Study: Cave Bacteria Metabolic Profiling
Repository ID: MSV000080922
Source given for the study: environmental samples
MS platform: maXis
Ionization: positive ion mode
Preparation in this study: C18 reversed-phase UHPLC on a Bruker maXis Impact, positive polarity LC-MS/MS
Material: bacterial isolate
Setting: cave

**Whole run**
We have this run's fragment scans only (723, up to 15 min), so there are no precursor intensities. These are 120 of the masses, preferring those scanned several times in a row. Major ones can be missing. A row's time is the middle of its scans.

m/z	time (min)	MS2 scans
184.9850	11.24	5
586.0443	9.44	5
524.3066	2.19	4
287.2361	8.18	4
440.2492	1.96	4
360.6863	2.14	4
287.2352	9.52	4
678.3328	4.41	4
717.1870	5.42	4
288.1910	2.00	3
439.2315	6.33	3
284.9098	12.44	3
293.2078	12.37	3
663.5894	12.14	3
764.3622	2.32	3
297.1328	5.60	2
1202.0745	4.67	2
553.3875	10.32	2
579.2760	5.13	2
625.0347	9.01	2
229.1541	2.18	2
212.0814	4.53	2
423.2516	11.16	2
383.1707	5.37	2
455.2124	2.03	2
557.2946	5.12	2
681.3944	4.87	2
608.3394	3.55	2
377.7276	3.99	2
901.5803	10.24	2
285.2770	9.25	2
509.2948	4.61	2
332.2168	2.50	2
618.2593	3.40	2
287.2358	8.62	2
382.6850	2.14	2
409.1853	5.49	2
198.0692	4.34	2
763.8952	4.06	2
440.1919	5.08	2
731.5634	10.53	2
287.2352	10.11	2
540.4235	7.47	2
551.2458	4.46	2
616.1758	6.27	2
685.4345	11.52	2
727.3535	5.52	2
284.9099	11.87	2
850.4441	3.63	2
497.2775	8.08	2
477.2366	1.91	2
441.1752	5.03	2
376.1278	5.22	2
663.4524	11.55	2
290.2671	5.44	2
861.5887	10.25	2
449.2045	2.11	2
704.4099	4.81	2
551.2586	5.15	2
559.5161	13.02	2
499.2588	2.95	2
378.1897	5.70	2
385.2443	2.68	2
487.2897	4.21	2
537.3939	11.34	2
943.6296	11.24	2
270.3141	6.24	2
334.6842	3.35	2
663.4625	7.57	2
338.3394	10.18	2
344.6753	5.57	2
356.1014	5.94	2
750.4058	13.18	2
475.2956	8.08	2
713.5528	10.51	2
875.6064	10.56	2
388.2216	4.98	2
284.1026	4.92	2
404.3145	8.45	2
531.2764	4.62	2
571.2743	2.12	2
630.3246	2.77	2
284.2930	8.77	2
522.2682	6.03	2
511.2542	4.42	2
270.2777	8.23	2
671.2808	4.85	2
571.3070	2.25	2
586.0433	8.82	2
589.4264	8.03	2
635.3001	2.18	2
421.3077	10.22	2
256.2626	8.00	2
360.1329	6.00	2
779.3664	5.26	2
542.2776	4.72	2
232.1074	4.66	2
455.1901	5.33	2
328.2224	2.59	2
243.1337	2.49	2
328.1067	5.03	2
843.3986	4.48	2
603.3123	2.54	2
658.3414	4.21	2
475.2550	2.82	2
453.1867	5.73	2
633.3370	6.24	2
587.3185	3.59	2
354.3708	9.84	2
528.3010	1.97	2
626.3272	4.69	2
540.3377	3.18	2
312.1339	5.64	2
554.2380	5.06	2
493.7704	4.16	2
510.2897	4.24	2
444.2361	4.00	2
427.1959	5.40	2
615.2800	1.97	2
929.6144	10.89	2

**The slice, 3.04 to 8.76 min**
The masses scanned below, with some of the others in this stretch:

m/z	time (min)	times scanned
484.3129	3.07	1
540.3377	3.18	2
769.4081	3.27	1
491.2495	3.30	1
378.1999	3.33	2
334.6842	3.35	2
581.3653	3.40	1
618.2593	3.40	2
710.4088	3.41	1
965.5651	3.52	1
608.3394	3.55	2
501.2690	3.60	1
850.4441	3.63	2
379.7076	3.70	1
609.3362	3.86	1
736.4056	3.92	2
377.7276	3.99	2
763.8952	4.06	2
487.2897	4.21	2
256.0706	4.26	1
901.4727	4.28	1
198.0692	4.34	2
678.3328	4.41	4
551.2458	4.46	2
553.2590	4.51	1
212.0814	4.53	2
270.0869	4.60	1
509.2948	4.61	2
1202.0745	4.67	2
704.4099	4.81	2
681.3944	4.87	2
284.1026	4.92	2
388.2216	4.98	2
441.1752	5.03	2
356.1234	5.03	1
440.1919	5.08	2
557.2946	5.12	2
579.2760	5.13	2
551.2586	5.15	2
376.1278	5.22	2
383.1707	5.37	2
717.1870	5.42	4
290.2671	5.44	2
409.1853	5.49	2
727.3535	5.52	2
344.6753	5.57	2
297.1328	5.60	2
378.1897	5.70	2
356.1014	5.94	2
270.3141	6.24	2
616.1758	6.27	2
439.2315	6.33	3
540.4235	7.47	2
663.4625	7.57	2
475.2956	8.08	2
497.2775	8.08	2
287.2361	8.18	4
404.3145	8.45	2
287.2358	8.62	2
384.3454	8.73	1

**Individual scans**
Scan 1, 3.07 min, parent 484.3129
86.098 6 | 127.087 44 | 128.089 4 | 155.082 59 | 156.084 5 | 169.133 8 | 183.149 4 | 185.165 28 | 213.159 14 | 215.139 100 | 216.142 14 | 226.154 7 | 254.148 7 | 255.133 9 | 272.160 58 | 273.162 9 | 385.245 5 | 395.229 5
C23H42N5O6+; most likely C23H41N5O6 as [M+H]+. No structure assigned. Likely class: Polypeptides.
Assigned peaks: 86.098 C5H12N+; 127.087 C6H11N2O+; 155.082 C7H11N2O2+; 169.133 C9H17N2O+; 183.149 C10H19N2O+; 185.165 C10H21N2O+; 213.159 C11H21N2O2+; 215.139 C10H19N2O3+; 226.154 C11H20N3O2+; 272.160 C12H22N3O4+; 385.245 C18H33N4O5+ (loss of C5H9NO); 395.229 C19H31N4O5+ (loss of C4H11NO)
Structure candidates for C23H41N5O6 [M+H]+, most likely first: CC(C)CC(NC(=O)C(N)C(C)C)C(=O)NCC(=O)N1CCCC1C(=O)NC(C(=O)O)C(C)C: 0.47; CCC(C)C(NC(=O)C(N)C(C)C)C(=O)NCC(=O)N1CCCC1C(=O)NC(C(=O)O)C(C)C (in silico): 0.04; CCC(C)C(N)C(=O)NC(C(=O)NCC(=O)N1CCCC1C(=O)NC(C(=O)O)C(C)C)C(C)C (in silico): 0.04; other: 0.45

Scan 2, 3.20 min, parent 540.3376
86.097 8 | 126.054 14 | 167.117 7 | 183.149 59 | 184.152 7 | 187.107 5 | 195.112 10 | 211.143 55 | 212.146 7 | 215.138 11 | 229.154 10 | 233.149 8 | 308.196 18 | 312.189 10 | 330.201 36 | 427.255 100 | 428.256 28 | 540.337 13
C26H46N5O7+; most likely C26H45N5O7 as [M+H]+. No structure assigned. Likely class: Polypeptides.
Assigned peaks: 86.097 C5H12N+; 126.054 C6H8NO2+; 167.117 C9H15N2O+; 183.149 C10H19N2O+; 187.107 C8H15N2O3+; 195.112 C10H15N2O2+; 211.143 C11H19N2O2+; 215.138 C10H19N2O3+; 229.154 C11H21N2O3+; 233.149 C10H21N2O4+; 540.337 precursor
Structure candidates for C26H45N5O7 [M+H]+, most likely first: CCC(C)C(N)C(=O)N1CCCC1C(=O)N1CCCC1C(=O)NC(CC(C)C)C(=O)NC(C(=O)O)C(C)O: 0.46; CCC(C)C(N)C(=O)N1CCCC1C(=O)N1CCCC1C(=O)NC(C(=O)NC(C(=O)O)C(C)O)C(C)CC (in silico): 0.04; CC(C)CC(N)C(=O)N1CCCC1C(=O)N1CCCC1C(=O)NC(CC(C)C)C(=O)NC(C(=O)O)C(C)O (in silico): 0.03; other: 0.47

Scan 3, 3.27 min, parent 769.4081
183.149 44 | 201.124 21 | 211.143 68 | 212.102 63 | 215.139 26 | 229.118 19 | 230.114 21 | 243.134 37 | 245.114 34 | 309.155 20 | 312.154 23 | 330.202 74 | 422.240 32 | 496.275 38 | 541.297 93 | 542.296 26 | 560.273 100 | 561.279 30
C34H57N8O12+; most likely C34H56N8O12 as [M+H]+. No structure assigned. This scan alone may not settle the call.
Assigned peaks: 183.149 C10H19N2O+; 201.124 C9H17N2O3+; 212.102 C9H14N3O3+; 215.139 C10H19N2O3+

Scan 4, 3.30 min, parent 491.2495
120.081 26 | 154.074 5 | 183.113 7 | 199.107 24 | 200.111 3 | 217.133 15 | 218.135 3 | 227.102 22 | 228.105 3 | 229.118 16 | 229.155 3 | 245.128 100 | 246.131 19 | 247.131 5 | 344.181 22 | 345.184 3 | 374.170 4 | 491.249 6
C24H35N4O7+; most likely C24H34N4O7 as [M+H]+. No structure assigned. Likely class: Carboxylic acids and derivatives. This scan alone may not settle the call.
Assigned peaks: 120.081 C8H10N+; 183.113 C9H15N2O2+; 199.107 C9H15N2O3+; 217.133 C13H17N2O+; 227.102 C10H15N2O4+; 229.118 C10H17N2O4+; 245.128 C14H17N2O2+; 344.181 C15H26N3O6+ (loss of C9H9NO); 374.170 C19H24N3O5+ (loss of C5H11NO2); 491.249 precursor
Structure candidates for C24H34N4O7 [M+H]+, most likely first: CCC(C)C(NC(=O)C(N)CC(=O)O)C(=O)N1CCCC1C(=O)NC(Cc1ccccc1)C(=O)O: 0.12; CC(C)C(NC(=O)C(N)CCC(=O)O)C(=O)N1CCCC1C(=O)NC(Cc1ccccc1)C(=O)O (in silico): 0.11; other: 0.77

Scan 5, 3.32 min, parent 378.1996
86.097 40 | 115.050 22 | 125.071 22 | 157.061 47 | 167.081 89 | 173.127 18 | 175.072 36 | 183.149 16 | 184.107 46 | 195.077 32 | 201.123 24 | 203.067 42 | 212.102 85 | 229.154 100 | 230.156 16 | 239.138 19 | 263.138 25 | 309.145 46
Probably not a sample metabolite as such: magnesium adduct ion, MgC18H30N2O5+.

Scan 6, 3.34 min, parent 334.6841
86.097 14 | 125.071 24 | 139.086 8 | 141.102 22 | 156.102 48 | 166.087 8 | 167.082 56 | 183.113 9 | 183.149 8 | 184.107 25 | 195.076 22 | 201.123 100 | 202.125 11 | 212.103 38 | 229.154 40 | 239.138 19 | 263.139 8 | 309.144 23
Small ions: 86.097 C5H12N+.

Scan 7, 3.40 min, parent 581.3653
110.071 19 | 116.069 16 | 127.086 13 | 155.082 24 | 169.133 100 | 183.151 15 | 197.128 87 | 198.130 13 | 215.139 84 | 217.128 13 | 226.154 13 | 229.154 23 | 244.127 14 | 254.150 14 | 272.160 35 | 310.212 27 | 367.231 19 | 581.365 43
C28H49N6O7+; most likely C28H48N6O7 as [M+H]+. No structure assigned. Likely class: Polypeptides.
Assigned peaks: 110.071 C5H8N3+; 127.086 C6H11N2O+; 155.082 C7H11N2O2+; 169.133 C9H17N2O+; 183.151 C10H19N2O+; 197.128 C10H17N2O2+; 215.139 C10H19N2O3+; 217.128 C8H17N4O3+; 226.154 C11H20N3O2+; 229.154 C11H21N2O3+; 254.150 C12H20N3O3+; 272.160 C12H22N3O4+; 581.365 precursor
Structure candidates for C28H48N6O7 [M+H]+, most likely first: CC(C)CC(NC(=O)C(NC(=O)C1CCCN1)C(C)C)C(=O)NCC(=O)N1CCCC1C(=O)NC(C(=O)O)C(C)C: 0.19; other: 0.81

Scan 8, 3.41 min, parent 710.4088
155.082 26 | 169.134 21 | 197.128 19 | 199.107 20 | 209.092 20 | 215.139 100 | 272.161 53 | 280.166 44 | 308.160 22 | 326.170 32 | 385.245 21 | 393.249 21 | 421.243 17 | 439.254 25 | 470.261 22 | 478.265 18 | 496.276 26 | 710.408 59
Tentatively CC(C)CC(NC(=O)C(NC(=O)C1CCCN1C(=O)C(N)CCC(=O)O)C(C)C)C(=O)NCC(=O)N1CCCC1C(=O)NC(C(=O)O)C(C)C or a related isomer (C33H55N7O10, [M+H]+). Likely class: Polypeptides.
Assigned peaks: 155.082 C7H11N2O2+; 169.134 C9H17N2O+; 197.128 C10H17N2O2+; 199.107 C9H15N2O3+; 209.092 C10H13N2O3+; 215.139 C10H19N2O3+; 280.166 C14H22N3O3+; 710.408 precursor

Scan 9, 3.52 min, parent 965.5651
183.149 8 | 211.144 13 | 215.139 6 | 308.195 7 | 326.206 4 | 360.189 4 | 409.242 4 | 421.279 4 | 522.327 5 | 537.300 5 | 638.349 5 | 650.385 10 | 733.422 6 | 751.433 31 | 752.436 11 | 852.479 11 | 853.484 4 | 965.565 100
C45H77N10O13+; most likely C45H76N10O13 as [M+H]+. No structure assigned. Likely class: Polypeptides.
Assigned peaks: 183.149 C10H19N2O+; 965.565 precursor
Structure candidates for C45H76N10O13 [M+H]+, most likely first: CCC(C)C(N)C(=O)N1CCCC1C(=O)N1CCCC1C(=O)NC(CC(C)C)C(=O)NC(C(=O)NC(CCC(N)=O)C(=O)NC(C(=O)N1CCCC1C(=O)NC(C(=O)O)C(C)C)C(C)O)C(C)O: 0.51; other: 0.49

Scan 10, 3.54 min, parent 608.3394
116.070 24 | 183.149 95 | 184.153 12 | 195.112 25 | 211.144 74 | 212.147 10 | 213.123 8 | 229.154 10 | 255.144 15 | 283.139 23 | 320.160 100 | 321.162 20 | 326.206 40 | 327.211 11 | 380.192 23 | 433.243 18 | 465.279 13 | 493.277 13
C28H46N7O8+; most likely C28H45N7O8 as [M+H]+. No structure assigned.
Assigned peaks: 116.070 C5H10NO2+; 183.149 C10H19N2O+; 195.112 C10H15N2O2+; 211.144 C11H19N2O2+; 213.123 C10H17N2O3+; 229.154 C11H21N2O3+; 465.279 C22H37N6O5+ (loss of C6H9NO3)

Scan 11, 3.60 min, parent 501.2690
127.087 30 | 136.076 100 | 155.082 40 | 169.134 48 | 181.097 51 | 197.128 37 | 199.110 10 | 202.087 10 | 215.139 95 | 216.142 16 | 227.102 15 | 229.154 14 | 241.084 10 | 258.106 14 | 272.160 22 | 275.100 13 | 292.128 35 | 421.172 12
No annotation.

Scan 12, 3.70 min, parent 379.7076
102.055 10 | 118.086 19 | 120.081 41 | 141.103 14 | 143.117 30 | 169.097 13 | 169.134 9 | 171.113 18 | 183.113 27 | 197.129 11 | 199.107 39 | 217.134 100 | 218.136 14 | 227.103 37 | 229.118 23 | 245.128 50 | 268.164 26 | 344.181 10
Small ions: 118.086 C5H12NO2+, 102.055 C4H8NO2+.

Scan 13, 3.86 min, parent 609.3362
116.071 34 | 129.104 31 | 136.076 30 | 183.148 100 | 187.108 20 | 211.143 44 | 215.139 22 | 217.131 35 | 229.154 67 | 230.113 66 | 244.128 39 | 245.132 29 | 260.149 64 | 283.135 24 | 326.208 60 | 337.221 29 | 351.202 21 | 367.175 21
Small ions: 116.071 C5H10NO2+.

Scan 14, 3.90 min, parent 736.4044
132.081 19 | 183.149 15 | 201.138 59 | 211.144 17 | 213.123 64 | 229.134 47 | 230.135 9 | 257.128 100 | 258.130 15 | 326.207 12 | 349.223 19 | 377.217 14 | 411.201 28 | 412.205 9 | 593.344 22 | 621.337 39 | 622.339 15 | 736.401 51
C38H54N7O8+; most likely C38H53N7O8 as [M+H]+. No structure assigned.
Assigned peaks: 132.081 C9H10N+; 183.149 C10H19N2O+; 201.138 C13H17N2+; 211.144 C11H19N2O2+; 213.123 C10H17N2O3+; 229.134 C14H17N2O+; 257.128 C15H17N2O2+; 736.401 precursor

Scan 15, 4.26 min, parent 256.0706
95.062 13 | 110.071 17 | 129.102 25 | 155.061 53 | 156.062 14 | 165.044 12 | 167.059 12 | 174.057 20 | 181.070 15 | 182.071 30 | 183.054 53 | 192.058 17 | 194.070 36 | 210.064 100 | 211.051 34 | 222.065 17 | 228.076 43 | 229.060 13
C13H10N3O3+; most likely C13H9N3O3 as [M+H]+. No structure assigned. This scan alone may not settle the call.
Assigned peaks: 155.061 C10H7N2+ (loss of C3H3NO3); 167.059 C11H7N2+ (loss of C2H3NO3); 174.057 C10H8NO2+ (loss of C3H2N2O); 182.071 C11H8N3+ (loss of C2H2O3); 183.054 C11H7N2O+ (loss of C2H3NO2); 194.070 C12H8N3+ (loss of CH2O3); 210.064 C12H8N3O+ (loss of CH2O2); 211.051 C12H7N2O2+ (loss of CH3NO); 228.076 C12H10N3O2+ (loss of CO); 229.060 C12H9N2O3+ (loss of HCN)

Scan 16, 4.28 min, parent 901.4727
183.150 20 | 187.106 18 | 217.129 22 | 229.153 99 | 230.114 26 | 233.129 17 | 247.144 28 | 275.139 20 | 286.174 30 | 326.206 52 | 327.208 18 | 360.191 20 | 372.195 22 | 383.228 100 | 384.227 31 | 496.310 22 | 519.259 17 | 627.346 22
No confident match or formula.

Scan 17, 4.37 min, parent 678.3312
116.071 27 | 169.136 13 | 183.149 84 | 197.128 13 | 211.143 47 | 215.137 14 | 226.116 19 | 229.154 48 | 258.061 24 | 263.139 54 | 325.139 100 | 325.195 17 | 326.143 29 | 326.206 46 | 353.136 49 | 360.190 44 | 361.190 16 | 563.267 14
Small ions: 116.071 C5H10NO2+.

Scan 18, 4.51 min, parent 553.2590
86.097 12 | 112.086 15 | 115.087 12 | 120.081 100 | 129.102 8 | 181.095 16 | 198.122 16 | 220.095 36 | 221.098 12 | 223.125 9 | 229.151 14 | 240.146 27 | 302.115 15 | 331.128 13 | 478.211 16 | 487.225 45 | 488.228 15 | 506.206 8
Mass differences fit C12H20O10 to 229.151. Small ions: 115.087 C5H11N2O+, 86.097 C5H12N+.

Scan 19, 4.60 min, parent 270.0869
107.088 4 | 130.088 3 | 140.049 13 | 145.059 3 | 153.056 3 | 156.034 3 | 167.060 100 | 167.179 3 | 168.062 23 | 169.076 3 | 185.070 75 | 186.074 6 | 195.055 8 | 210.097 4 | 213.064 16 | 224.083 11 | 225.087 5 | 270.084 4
C14H12N3O3+; most likely C14H11N3O3 as [M+H]+. No structure assigned.
Assigned peaks: 140.049 C10H6N+ (loss of C4H6N2O3); 167.060 C11H7N2+ (loss of C3H5NO3); 185.070 C11H9N2O+ (loss of C3H3NO2); 195.055 C12H7N2O+ (loss of C2H5NO2); 213.064 C12H9N2O2+ (loss of C2H3NO); 224.083 C13H10N3O+ (loss of CH2O2)
Structure candidates for C14H11N3O3 [M+H]+, most likely first: O=C(O)CNC(=O)c1cc2c(cn1)[nH]c1ccccc12 (in silico): 0.09; O=C(O)CNC(=O)c1nccc2c1[nH]c1ccccc12 (in silico): 0.08; other: 0.83

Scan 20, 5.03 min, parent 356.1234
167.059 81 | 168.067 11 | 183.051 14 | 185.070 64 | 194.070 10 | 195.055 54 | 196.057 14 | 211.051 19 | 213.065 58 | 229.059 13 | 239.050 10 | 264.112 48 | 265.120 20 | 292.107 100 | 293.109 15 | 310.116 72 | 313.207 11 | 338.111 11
C18H18N3O5+; most likely C18H17N3O5 as [M+H]+. No structure assigned.
Assigned peaks: 167.059 C11H7N2+ (loss of C7H11NO5); 168.067 C8H10NO3+ (loss of C10H8N2O2); 185.070 C11H9N2O+ (loss of C7H9NO4); 194.070 C12H8N3+ (loss of C6H10O5); 195.055 C12H7N2O+ (loss of C6H11NO4); 211.051 C12H7N2O2+ (loss of C6H11NO3); 213.065 C12H9N2O2+ (loss of C6H9NO3); 229.059 C12H9N2O3+ (loss of C6H9NO2); 264.112 C16H14N3O+ (loss of C2H4O4); 292.107 C17H14N3O2+ (loss of CH2O2 + H2O); 310.116 C17H16N3O3+ (loss of CH2O2); 338.111 C18H16N3O4+ (loss of H2O)
Structure candidates for C18H17N3O5 [M+H]+, most likely first: CC(C)C(NC(=O)c1nc(C(=O)O)cc2c1[nH]c1ccccc12)C(=O)O (in silico): 0.21; other: 0.79

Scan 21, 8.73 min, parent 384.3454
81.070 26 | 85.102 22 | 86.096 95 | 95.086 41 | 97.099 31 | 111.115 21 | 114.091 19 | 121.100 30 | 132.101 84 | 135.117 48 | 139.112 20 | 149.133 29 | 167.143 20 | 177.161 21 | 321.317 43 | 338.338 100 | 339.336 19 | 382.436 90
C23H46NO3+; most likely C23H45NO3 as [M+H]+. No structure assigned.
Assigned peaks: 81.070 C6H9+; 85.102 C6H13+; 86.096 C5H12N+; 95.086 C7H11+; 114.091 C6H12NO+; 121.100 C9H13+; 132.101 C6H14NO2+; 135.117 C10H15+; 139.112 C9H15O+; 149.133 C11H17+; 167.143 C11H19O+; 321.317 C22H41O+ (loss of CH5NO2); 338.338 C22H44NO+ (loss of CH2O2)

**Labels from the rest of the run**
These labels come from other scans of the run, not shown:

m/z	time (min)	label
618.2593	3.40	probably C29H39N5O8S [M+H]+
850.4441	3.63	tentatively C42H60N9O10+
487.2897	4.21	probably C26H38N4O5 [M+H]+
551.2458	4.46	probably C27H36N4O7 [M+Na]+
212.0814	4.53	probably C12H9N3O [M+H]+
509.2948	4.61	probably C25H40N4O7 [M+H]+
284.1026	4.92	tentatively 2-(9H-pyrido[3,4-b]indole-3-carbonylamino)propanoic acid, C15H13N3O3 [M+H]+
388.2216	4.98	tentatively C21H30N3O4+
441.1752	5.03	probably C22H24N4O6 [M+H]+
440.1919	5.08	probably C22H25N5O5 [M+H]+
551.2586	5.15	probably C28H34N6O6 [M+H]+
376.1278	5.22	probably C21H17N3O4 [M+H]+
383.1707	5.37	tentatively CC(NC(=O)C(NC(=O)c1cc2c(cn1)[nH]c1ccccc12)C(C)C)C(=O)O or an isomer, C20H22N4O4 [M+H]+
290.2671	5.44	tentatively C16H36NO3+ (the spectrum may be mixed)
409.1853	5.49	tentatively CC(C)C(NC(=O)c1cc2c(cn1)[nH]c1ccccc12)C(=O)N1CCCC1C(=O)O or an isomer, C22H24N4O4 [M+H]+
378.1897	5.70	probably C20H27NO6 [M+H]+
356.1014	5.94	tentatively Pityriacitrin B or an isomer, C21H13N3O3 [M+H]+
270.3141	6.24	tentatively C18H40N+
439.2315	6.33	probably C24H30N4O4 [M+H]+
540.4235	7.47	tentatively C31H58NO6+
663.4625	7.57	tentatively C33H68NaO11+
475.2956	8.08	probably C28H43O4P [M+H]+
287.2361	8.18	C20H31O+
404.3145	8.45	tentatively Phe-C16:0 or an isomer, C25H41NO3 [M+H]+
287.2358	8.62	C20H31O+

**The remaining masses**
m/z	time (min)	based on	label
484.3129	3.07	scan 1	probably C23H41N5O6 [M+H]+
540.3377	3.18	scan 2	probably C26H45N5O7 [M+H]+
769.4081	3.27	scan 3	probably C34H56N8O12 [M+H]+
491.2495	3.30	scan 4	probably C24H34N4O7 [M+H]+
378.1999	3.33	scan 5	probably a magnesium adduct ion
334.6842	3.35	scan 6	unknown
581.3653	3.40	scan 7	probably C28H48N6O7 [M+H]+
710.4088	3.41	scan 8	tentatively CC(C)CC(NC(=O)C(NC(=O)C1CCCN1C(=O)C(N)CCC(=O)O)C(C)C)C(=O)NCC(=O)N1CCCC1C(=O)NC(C(=O)O)C(C)C or an isomer, C33H55N7O10 [M+H]+
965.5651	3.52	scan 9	probably C45H76N10O13 [M+H]+
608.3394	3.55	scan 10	probably C28H45N7O8 [M+H]+
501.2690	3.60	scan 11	unknown
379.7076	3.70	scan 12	unknown
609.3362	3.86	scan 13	unknown
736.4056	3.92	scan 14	probably C38H53N7O8 [M+H]+
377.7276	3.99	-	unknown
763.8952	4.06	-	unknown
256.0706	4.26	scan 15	probably C13H9N3O3 [M+H]+
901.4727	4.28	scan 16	unknown
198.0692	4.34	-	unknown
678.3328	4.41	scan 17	unknown
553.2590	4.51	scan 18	unknown
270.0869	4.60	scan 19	probably C14H11N3O3 [M+H]+
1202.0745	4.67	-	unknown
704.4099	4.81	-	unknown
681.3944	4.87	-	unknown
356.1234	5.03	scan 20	probably C18H17N3O5 [M+H]+
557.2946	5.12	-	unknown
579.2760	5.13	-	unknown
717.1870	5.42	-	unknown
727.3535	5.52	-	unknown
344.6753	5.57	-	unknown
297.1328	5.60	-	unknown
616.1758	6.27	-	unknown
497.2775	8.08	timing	probably [M+Na]+ of the molecule that gives 475.2956 (C28H43O4P)
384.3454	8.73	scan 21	probably C23H45NO3 [M+H]+

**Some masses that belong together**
- At 8.08 min, 2 masses probably come from one molecule, C28H43O4P: 475.2956 [M+H]+ and 497.2775 [M+Na]+.